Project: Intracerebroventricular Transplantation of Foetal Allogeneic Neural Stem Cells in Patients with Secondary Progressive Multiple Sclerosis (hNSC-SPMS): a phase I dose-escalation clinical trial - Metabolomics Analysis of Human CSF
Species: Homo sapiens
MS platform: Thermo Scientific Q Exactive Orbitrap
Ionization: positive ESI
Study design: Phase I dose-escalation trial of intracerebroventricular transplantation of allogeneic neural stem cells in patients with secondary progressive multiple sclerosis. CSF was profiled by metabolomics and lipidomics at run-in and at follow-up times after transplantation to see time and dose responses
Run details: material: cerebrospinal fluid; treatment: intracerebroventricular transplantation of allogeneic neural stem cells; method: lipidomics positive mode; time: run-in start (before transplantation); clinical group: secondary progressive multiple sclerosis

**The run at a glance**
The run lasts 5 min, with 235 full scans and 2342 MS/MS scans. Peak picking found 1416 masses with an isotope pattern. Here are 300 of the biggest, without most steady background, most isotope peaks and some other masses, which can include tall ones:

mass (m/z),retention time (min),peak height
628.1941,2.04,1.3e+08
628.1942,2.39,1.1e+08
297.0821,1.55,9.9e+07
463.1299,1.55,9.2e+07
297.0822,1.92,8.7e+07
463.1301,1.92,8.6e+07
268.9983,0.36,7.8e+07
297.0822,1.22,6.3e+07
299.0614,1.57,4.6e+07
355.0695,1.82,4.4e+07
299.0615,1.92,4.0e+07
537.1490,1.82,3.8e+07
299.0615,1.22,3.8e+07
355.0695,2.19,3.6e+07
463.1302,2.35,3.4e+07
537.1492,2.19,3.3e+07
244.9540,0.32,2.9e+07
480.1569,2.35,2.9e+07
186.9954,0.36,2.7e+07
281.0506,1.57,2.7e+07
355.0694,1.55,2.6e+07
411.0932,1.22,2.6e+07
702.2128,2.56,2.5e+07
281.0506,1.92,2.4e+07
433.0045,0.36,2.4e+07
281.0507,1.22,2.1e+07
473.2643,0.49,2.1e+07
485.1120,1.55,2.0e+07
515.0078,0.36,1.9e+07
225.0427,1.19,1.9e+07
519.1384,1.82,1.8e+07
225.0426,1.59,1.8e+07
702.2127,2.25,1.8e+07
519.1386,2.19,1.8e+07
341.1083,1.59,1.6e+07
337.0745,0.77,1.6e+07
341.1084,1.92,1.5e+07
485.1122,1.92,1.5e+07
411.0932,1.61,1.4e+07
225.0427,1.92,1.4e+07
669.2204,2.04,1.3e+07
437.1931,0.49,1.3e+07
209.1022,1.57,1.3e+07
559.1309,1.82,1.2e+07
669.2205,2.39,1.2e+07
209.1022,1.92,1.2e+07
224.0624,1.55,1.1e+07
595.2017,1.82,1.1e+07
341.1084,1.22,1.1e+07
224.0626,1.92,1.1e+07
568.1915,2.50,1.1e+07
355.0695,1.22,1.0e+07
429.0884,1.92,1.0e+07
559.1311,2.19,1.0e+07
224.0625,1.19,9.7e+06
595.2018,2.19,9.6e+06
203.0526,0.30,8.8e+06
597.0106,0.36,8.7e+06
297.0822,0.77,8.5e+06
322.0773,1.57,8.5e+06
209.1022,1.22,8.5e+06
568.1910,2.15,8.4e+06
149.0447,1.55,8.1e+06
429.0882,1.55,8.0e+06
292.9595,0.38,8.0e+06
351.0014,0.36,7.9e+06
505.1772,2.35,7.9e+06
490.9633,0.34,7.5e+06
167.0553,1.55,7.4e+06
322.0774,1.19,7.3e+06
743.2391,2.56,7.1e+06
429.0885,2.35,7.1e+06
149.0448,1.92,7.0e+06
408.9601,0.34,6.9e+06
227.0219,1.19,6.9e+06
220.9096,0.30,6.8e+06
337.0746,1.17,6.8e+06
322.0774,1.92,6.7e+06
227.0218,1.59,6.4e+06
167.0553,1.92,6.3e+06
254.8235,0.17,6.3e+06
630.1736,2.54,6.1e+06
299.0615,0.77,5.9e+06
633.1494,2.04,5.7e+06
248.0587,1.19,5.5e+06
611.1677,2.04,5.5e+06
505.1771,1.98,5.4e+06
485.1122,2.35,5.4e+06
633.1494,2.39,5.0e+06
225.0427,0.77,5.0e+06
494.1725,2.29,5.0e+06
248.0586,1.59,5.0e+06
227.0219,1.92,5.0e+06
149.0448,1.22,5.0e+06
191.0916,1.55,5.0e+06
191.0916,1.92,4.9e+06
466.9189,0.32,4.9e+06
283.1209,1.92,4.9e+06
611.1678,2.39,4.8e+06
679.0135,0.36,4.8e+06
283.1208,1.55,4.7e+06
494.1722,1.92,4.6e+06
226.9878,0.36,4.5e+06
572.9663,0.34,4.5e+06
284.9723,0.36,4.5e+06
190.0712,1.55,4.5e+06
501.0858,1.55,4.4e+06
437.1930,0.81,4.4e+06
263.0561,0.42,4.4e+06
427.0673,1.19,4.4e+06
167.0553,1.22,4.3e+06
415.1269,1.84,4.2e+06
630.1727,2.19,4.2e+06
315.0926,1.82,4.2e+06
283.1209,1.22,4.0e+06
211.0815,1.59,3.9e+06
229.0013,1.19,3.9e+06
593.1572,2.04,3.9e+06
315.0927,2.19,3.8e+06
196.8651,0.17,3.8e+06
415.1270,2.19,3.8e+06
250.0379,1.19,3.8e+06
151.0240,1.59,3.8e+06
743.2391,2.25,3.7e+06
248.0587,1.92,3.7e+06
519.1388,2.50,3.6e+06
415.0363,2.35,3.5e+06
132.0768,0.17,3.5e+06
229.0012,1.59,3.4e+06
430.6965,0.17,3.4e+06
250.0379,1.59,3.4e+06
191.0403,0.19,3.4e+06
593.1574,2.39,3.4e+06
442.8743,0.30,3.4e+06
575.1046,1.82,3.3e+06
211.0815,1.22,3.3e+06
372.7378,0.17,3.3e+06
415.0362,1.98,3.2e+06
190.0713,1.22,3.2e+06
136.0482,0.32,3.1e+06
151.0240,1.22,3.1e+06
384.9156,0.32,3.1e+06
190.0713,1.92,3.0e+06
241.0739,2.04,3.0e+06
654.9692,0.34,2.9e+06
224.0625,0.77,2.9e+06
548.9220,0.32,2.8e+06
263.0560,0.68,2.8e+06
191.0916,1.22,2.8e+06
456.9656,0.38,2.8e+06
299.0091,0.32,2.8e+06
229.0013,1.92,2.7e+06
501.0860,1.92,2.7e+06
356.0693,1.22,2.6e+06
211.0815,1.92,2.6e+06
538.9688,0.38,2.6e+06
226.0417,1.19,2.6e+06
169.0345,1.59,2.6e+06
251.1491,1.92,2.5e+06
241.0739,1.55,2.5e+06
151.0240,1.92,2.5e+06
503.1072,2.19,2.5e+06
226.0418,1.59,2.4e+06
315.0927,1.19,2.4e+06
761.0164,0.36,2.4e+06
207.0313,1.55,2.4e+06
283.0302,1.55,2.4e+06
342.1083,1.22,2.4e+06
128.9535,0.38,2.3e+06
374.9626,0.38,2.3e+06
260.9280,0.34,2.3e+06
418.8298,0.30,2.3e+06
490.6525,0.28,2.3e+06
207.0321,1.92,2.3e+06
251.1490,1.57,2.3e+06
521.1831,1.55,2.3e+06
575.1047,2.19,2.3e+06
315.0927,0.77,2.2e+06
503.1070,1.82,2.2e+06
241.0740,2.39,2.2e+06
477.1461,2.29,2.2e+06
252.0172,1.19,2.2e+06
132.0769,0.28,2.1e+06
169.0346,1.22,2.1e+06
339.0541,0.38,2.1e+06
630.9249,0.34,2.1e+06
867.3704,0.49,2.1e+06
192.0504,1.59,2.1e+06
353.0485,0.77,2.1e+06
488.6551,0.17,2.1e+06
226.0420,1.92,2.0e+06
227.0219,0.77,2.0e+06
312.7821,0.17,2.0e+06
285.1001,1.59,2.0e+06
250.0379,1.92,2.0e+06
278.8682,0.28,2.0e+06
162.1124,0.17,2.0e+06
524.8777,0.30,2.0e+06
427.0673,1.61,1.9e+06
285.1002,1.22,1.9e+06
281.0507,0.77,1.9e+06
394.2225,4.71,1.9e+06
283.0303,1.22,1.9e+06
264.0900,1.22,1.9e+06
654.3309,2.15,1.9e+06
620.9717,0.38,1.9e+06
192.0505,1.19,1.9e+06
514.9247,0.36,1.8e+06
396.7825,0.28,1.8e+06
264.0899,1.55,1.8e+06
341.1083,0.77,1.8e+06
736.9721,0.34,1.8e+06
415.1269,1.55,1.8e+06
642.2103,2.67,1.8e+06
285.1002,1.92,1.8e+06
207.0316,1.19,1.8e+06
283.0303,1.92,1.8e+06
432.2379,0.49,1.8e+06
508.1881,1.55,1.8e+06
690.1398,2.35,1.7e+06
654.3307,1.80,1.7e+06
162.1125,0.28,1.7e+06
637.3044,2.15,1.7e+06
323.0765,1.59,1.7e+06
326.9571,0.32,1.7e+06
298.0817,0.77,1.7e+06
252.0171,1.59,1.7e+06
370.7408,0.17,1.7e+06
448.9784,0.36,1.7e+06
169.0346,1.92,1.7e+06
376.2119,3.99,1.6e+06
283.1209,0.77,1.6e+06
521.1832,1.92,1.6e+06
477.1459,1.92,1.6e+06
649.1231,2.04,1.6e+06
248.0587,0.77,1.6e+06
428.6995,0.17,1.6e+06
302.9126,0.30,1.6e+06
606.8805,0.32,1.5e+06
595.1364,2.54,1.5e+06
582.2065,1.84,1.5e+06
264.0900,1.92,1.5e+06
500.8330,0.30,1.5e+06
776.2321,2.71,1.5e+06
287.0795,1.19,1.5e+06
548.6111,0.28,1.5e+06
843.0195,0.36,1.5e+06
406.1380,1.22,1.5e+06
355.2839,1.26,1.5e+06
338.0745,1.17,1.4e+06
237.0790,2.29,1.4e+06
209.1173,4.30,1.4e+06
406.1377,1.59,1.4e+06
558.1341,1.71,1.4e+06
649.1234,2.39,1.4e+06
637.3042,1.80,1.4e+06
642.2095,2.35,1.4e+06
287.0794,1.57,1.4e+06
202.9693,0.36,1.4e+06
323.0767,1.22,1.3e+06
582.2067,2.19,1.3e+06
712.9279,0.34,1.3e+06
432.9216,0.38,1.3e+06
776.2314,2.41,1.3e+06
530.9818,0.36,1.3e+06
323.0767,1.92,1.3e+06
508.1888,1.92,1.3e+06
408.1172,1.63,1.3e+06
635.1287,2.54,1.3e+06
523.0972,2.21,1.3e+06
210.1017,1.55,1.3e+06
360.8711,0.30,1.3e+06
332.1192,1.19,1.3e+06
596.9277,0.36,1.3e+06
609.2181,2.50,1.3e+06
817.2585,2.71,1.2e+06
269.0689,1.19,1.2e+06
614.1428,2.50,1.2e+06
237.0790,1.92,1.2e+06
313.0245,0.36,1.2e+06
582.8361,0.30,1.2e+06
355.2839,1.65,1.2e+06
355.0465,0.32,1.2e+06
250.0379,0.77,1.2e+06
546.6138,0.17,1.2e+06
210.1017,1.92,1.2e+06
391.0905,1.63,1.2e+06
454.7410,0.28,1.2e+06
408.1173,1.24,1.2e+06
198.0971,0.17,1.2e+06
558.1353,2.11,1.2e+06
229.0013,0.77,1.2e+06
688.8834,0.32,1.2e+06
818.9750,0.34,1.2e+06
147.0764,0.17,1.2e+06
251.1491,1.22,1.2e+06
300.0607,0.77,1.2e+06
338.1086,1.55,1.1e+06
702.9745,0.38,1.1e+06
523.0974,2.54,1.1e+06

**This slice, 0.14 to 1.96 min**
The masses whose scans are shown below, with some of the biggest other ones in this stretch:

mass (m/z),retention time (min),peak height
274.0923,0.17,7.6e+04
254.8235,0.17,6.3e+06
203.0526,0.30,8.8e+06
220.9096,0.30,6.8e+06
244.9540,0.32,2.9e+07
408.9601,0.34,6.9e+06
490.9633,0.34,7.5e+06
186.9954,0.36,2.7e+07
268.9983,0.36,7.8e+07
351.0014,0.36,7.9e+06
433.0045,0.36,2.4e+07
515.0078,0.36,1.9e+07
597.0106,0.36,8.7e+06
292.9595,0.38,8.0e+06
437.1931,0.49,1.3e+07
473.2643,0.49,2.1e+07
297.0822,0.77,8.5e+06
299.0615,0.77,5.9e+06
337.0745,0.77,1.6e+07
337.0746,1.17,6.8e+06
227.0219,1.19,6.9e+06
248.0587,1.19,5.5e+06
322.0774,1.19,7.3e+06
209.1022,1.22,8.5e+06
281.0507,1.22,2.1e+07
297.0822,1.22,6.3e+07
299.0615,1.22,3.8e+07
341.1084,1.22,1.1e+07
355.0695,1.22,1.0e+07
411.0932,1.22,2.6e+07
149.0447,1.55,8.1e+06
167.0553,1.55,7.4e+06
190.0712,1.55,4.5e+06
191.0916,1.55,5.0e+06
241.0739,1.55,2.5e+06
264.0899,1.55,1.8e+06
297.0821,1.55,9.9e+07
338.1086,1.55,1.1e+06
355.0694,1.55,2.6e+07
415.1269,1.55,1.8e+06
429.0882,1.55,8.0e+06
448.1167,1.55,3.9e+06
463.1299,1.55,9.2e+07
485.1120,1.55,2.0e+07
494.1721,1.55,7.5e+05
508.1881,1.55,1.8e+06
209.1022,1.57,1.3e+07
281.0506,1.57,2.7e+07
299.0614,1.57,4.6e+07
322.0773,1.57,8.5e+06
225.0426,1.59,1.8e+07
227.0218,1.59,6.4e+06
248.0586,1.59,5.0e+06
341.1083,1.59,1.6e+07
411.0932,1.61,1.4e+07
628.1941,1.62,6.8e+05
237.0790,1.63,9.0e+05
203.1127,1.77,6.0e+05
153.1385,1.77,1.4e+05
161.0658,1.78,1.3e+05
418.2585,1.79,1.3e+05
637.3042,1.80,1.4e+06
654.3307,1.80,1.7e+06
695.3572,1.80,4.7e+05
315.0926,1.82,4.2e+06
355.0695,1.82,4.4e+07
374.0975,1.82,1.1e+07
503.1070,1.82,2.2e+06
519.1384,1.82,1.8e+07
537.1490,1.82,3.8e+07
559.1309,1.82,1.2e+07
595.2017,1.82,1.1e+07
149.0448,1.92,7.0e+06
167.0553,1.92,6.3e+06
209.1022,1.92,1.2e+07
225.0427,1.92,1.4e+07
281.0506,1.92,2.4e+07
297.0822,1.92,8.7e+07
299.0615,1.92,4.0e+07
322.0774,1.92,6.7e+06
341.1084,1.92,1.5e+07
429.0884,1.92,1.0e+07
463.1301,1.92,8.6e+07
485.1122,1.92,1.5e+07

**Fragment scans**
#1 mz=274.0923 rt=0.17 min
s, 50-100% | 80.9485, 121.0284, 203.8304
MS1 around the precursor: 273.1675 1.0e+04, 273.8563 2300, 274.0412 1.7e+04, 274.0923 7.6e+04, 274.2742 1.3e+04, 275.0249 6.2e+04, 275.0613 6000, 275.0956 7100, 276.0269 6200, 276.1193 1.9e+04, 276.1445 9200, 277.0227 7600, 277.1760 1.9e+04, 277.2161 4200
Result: Ion formula probably C11H16NO7+.

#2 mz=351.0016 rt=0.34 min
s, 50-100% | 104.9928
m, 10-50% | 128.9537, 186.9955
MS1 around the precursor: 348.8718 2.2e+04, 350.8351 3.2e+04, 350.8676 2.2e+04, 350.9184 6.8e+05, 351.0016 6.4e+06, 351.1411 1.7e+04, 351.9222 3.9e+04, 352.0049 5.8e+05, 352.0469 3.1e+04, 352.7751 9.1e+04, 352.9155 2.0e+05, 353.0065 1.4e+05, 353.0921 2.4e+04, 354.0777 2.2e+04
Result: Likely salt cluster ion: C8H12O8Na5+.

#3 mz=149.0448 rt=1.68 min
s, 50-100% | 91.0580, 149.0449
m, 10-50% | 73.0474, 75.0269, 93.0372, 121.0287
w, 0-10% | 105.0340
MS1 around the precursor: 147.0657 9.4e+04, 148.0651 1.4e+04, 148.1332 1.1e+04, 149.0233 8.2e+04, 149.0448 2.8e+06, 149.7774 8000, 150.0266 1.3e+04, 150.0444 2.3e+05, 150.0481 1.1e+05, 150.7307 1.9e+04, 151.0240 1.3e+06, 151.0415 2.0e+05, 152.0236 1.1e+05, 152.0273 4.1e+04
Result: Ion formula probably C5H9O5+. This ion alone may not settle the call.

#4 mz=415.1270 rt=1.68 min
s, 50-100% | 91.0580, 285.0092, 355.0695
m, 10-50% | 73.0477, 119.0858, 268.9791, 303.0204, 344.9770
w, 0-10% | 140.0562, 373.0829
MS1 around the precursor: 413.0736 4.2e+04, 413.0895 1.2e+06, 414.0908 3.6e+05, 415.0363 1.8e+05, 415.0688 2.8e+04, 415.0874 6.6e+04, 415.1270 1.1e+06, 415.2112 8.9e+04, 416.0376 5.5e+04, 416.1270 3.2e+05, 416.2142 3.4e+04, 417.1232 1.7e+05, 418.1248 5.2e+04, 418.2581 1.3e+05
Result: Likely siloxane background ion.

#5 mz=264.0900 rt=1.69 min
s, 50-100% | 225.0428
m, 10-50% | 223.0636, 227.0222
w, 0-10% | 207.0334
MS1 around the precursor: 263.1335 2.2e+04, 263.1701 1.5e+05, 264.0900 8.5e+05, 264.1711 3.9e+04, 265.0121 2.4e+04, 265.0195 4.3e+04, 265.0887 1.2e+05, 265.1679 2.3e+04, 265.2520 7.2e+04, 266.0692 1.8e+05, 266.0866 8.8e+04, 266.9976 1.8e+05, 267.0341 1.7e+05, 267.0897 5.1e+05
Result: Likely siloxane background ion.

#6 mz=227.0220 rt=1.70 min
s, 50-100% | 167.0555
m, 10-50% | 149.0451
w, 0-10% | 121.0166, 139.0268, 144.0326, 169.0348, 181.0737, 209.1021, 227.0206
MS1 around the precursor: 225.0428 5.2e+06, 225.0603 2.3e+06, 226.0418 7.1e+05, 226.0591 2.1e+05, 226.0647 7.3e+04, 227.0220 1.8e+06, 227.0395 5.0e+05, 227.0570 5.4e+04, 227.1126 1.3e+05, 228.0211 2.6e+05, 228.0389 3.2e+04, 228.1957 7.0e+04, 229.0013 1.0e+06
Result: Likely siloxane background ion.

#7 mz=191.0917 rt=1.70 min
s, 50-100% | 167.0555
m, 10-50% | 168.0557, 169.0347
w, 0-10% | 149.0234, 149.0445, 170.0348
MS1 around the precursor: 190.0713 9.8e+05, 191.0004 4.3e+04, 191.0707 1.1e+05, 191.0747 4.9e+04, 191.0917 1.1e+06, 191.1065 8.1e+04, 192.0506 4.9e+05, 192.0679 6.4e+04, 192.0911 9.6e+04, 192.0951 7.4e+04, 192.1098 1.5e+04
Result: Likely siloxane background ion.

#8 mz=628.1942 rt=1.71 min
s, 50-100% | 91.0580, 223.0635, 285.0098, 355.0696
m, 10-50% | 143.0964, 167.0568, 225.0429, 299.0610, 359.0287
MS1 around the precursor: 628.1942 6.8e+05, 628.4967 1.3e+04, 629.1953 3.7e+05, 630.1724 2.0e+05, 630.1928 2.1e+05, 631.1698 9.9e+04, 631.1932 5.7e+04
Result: Likely siloxane background ion.

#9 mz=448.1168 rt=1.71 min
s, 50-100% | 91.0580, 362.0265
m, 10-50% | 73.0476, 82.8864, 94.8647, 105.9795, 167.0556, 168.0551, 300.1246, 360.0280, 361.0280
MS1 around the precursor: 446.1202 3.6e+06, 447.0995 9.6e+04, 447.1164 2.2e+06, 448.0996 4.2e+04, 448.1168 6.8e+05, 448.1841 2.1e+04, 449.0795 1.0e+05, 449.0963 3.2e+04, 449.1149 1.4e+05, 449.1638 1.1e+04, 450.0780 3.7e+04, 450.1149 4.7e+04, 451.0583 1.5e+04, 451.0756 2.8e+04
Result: Likely metal adduct ion.

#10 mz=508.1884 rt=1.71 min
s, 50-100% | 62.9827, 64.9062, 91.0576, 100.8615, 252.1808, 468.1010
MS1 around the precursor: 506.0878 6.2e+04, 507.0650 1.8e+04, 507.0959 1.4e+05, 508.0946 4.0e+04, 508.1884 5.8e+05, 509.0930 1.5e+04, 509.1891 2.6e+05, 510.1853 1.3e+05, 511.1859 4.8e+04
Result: Likely siloxane background ion. A better scan would help confirm this.

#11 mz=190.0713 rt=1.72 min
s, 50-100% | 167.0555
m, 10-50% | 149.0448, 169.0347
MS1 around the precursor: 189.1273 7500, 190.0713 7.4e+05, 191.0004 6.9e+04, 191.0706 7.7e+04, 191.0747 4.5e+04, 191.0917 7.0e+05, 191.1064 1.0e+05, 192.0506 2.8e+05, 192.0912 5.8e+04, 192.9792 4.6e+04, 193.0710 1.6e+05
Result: Likely siloxane background ion.

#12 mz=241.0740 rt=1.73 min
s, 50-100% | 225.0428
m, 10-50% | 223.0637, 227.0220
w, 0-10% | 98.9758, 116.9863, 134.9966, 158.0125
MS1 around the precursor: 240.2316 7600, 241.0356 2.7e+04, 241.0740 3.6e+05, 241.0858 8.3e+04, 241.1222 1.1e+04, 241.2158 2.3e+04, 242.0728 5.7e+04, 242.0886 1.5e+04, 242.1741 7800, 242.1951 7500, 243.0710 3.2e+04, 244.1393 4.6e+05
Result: Likely siloxane background ion.

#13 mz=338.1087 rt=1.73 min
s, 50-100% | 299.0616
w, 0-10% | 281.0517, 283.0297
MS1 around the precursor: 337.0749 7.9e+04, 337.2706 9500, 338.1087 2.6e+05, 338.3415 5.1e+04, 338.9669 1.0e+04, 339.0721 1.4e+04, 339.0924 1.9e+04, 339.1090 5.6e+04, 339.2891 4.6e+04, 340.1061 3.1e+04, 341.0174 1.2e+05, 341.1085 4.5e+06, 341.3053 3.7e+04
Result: Likely siloxane background ion.

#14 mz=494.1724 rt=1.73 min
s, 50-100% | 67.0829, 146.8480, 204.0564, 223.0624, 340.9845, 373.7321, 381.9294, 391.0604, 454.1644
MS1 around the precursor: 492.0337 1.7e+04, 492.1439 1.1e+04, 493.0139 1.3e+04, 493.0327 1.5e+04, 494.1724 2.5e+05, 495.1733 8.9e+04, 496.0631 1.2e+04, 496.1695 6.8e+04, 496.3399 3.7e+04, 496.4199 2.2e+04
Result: Likely siloxane background ion. A better scan would help confirm this.

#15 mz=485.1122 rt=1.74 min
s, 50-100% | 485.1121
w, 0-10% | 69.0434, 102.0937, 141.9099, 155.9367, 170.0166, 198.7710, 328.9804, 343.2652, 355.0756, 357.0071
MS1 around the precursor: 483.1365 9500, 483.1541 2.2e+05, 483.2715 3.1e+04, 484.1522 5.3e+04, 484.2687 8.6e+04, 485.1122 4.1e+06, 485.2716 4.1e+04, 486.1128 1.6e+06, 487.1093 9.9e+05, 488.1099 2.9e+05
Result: Ion formula probably C23H21F3N2NaO3S+. This ion alone may not settle the call.

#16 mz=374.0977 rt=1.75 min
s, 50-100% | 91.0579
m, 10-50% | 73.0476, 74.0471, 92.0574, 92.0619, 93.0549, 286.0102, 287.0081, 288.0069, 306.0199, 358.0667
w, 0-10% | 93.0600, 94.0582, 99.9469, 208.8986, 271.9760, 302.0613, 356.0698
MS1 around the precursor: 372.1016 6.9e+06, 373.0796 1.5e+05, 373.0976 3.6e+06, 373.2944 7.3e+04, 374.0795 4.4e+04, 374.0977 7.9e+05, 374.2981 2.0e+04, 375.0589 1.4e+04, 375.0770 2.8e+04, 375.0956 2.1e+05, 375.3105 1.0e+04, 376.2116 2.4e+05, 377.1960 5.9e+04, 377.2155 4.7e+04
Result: Formula candidates: C15H18F2N3O4S+, score 0.67. If right, neutral C15H17F2N3O4S, [M+H]+. Under C15H18F2N3O4S+: assigned product ions: 358.0667 C14H14F2N3O4S+, 302.0613 C11H13FN3O4S+, 286.0102 C10H6F2N3O3S+, 93.0549 C3H9O3+, 91.0579 C4H11S+. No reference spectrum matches.

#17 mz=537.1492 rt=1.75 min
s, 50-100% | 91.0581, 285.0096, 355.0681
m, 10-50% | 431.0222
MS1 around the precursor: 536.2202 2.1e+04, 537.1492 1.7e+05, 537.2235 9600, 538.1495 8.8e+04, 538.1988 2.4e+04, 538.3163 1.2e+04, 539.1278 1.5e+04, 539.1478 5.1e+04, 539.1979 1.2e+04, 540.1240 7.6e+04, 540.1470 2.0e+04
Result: Likely siloxane background ion.

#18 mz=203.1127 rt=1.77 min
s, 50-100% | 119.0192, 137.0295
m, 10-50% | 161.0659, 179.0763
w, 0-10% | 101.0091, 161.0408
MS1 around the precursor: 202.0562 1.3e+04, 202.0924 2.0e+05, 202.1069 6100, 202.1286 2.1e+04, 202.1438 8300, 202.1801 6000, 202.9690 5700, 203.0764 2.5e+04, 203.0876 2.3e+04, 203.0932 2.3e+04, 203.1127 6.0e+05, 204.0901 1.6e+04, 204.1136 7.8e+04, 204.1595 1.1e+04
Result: Likely magnesium adduct ion: MgC8H19O4+.

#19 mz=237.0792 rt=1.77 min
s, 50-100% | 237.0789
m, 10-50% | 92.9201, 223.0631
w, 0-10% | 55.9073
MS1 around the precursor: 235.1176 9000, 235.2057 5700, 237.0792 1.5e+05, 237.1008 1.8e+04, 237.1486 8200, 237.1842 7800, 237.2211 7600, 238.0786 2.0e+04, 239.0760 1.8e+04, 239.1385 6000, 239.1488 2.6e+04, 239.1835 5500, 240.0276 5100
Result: Likely siloxane background ion. A better scan would help confirm this.

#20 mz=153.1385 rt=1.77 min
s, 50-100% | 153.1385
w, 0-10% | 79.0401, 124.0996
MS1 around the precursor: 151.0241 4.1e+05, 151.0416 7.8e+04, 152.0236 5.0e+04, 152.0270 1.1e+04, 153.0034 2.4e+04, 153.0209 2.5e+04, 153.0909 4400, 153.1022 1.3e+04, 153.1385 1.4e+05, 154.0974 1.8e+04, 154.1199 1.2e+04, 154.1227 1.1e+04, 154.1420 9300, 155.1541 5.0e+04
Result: The ion is C9H17N2+. A better scan would help confirm this.

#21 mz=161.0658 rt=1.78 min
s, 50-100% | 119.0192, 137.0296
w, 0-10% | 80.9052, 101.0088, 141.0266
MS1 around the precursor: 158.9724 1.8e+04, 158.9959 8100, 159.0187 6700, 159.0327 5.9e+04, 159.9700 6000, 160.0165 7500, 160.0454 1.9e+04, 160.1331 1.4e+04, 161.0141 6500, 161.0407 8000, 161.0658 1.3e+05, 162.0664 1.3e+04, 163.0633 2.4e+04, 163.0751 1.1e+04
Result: Likely magnesium adduct ion: MgC5H13O4+.

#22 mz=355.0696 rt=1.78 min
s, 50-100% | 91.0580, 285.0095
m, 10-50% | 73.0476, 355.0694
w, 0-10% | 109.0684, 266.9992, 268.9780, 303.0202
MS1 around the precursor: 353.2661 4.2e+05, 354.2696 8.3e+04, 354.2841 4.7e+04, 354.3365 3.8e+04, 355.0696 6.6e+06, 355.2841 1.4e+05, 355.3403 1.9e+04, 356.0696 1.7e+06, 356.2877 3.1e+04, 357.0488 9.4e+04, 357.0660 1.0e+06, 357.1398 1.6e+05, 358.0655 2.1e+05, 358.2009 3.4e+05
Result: Likely siloxane background ion.

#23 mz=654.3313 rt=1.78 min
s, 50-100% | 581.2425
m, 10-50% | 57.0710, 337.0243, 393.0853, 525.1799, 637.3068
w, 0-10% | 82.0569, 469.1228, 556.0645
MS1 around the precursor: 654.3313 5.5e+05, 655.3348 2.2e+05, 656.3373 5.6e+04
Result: [M+NH4]+ of C33H50O8P2; best candidate, uncertain: CC(C)(C)c1ccc(OP2(=O)OCC3(CO2)COP(=O)(Oc2ccc(C(C)(C)C)cc2C(C)(C)C)OC3)c(C(C)(C)C)c1.
Ranked candidates for C33H50O8P2 [M+NH4]+:
CC(C)(C)c1ccc(OP2(=O)OCC3(CO2)COP(=O)(Oc2ccc(C(C)(C)C)cc2C(C)(C)C)OC3)c(C(C)(C)C)c1 65%
none of these 35%
Fragment ions:
m/z 57.0710 C4H9+
m/z 337.0243 C11H15O8P2+
m/z 525.1799 C25H35O8P2+
m/z 581.2425 C29H43O8P2+
m/z 637.3068 C33H51O8P2+

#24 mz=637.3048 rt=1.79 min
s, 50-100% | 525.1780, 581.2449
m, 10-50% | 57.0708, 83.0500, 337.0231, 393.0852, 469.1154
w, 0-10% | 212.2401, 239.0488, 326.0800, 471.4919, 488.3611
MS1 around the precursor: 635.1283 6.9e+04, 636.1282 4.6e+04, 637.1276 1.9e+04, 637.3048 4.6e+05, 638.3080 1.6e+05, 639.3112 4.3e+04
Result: Comes out with scan 23, and the two masses fit one molecule, C33H50O8P2, as [M+NH4]+ there and [M+H]+ here. The ion is then C33H51O8P2+.

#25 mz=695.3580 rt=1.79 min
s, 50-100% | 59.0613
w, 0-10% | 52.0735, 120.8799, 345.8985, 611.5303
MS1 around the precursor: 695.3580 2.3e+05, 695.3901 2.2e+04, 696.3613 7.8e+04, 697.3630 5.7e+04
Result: Ion formula probably C35H57N2O8P2+. This ion alone may not settle the call.
Fragment ions:
m/z 59.0613 C2H7N2+

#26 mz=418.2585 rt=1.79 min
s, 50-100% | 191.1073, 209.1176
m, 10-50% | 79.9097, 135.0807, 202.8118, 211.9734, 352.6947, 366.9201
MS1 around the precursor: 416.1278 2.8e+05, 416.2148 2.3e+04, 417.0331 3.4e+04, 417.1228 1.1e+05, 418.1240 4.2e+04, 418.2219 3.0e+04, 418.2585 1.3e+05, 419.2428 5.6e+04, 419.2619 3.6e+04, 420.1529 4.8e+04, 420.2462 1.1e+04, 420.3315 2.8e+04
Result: Ion formula probably C24H36NO5+.
Fragment ions:
m/z 135.0807 C9H11O+
m/z 191.1073 C12H15O2+
m/z 209.1176 C12H17O3+

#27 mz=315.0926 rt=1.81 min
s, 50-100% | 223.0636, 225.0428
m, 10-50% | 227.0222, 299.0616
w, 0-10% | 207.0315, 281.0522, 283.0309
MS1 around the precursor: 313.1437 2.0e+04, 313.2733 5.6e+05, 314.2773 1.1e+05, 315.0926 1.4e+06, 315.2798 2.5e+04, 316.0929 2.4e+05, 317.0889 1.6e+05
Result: Likely siloxane background ion.

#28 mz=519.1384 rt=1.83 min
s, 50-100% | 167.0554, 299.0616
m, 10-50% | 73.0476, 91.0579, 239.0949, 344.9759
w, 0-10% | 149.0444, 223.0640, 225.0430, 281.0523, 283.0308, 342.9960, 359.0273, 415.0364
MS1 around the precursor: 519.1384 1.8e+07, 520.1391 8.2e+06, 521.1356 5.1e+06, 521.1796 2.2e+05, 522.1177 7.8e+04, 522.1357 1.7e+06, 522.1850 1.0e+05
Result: Likely siloxane background ion.

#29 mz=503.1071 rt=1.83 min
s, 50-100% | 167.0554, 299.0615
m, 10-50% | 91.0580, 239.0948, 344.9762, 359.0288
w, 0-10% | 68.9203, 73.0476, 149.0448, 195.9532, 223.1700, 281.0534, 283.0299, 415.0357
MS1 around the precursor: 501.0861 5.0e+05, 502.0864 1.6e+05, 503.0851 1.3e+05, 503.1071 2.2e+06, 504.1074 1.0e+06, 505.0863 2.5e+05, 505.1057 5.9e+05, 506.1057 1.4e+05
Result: Likely siloxane background ion.

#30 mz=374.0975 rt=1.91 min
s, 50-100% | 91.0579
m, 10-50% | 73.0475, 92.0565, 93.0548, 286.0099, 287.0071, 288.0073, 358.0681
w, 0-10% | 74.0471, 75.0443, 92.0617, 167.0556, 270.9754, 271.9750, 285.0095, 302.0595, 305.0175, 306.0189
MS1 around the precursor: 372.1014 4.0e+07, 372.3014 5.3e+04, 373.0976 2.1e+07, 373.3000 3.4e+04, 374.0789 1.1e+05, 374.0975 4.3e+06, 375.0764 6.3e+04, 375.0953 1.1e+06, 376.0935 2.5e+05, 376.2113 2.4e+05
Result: Formula candidates: C15H18F2N3O4S+, score 0.55. If right, neutral C15H17F2N3O4S, [M+H]+. Under C15H18F2N3O4S+: assigned ions: 358.0681 C14H14F2N3O4S+, 286.0099 C10H6F2N3O3S+, 93.0548 C3H9O3+, 91.0579 C4H11S+, 75.0443 C3H7O2+. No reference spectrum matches.

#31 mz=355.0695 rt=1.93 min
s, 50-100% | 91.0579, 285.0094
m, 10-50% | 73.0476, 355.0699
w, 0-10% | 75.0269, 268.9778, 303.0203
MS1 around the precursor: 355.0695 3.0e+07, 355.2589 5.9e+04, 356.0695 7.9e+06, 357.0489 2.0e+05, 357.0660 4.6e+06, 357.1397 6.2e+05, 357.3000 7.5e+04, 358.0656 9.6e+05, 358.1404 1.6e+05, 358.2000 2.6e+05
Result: Likely siloxane background ion.

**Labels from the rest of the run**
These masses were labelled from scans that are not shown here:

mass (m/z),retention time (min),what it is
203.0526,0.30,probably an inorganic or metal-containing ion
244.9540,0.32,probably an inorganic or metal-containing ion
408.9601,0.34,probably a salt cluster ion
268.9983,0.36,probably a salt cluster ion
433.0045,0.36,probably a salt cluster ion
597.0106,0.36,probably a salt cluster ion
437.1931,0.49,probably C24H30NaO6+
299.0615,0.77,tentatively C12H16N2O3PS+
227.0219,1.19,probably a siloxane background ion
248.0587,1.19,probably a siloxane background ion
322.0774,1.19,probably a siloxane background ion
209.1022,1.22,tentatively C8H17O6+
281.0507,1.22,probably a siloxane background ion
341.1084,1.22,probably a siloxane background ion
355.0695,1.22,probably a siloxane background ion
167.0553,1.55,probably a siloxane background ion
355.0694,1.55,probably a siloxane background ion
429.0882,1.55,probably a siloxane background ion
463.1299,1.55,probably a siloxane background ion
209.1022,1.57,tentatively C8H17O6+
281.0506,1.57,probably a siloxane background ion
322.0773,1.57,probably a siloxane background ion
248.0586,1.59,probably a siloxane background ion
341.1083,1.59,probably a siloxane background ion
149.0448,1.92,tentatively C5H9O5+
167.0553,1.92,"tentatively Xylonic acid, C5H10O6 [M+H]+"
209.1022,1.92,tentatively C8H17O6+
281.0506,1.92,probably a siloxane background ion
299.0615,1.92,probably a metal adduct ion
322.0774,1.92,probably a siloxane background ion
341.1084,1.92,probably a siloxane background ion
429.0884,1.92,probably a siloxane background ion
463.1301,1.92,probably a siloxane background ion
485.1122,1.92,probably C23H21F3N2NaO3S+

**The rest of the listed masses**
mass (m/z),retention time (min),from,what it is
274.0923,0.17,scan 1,tentatively C11H16NO7+
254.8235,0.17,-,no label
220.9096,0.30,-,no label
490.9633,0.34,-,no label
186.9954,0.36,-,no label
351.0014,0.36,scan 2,probably a salt cluster ion
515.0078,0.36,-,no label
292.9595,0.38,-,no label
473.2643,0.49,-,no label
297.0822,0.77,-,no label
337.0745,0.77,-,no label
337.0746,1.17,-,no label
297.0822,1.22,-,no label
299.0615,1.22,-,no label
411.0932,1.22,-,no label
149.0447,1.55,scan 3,tentatively C5H9O5+
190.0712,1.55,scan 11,probably a siloxane background ion
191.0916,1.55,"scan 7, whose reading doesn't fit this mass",no label
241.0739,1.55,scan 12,probably a siloxane background ion
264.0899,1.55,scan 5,probably a siloxane background ion
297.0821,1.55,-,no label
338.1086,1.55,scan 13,probably a siloxane background ion
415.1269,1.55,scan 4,probably a siloxane background ion
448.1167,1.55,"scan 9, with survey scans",probably an isotope peak of 445.1194
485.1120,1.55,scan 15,tentatively C23H21F3N2NaO3S+
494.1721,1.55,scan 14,probably a siloxane background ion
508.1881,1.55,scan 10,probably a siloxane background ion
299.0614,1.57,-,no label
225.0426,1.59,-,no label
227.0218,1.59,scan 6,probably a siloxane background ion
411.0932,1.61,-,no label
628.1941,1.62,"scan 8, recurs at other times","probably a siloxane background ion (perhaps background, or a peak's tail)"
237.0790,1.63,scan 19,probably a siloxane background ion
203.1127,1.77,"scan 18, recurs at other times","probably a magnesium adduct ion (perhaps background, or a peak's tail)"
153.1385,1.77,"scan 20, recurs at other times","probably C9H17N2+ (perhaps background, or a peak's tail)"
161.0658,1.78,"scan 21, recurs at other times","probably a magnesium adduct ion (perhaps background, or a peak's tail)"
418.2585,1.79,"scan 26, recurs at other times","tentatively C24H36NO5+ (perhaps background, or a peak's tail)"
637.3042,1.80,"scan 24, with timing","probably [M+H]+ of the molecule that gives 654.3307 (C33H50O8P2), usually a lab contaminant"
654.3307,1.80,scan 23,"tentatively CC(C)(C)c1ccc(OP2(=O)OCC3(CO2)COP(=O)(Oc2ccc(C(C)(C)C)cc2C(C)(C)C)OC3)c(C(C)(C)C)c1, C33H50O8P2 [M+NH4]+, usually a lab contaminant"
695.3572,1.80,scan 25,tentatively C35H57N2O8P2+
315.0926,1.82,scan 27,probably a siloxane background ion
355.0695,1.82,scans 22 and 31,probably a siloxane background ion
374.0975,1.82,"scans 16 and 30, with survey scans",probably an isotope peak of 371.1008
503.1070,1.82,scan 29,probably a siloxane background ion
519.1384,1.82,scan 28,probably a siloxane background ion
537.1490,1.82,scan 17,probably a siloxane background ion
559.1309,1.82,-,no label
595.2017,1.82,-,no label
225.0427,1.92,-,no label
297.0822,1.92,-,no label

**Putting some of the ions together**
- At 1.80 min, 2 masses probably come from one molecule, tentatively CC(C)(C)c1ccc(OP2(=O)OCC3(CO2)COP(=O)(Oc2ccc(C(C)(C)C)cc2C(C)(C)C)OC3)c(C(C)(C)C)c1 (C33H50O8P2), usually a lab contaminant: 654.3307 [M+NH4]+ and 637.3042 [M+H]+.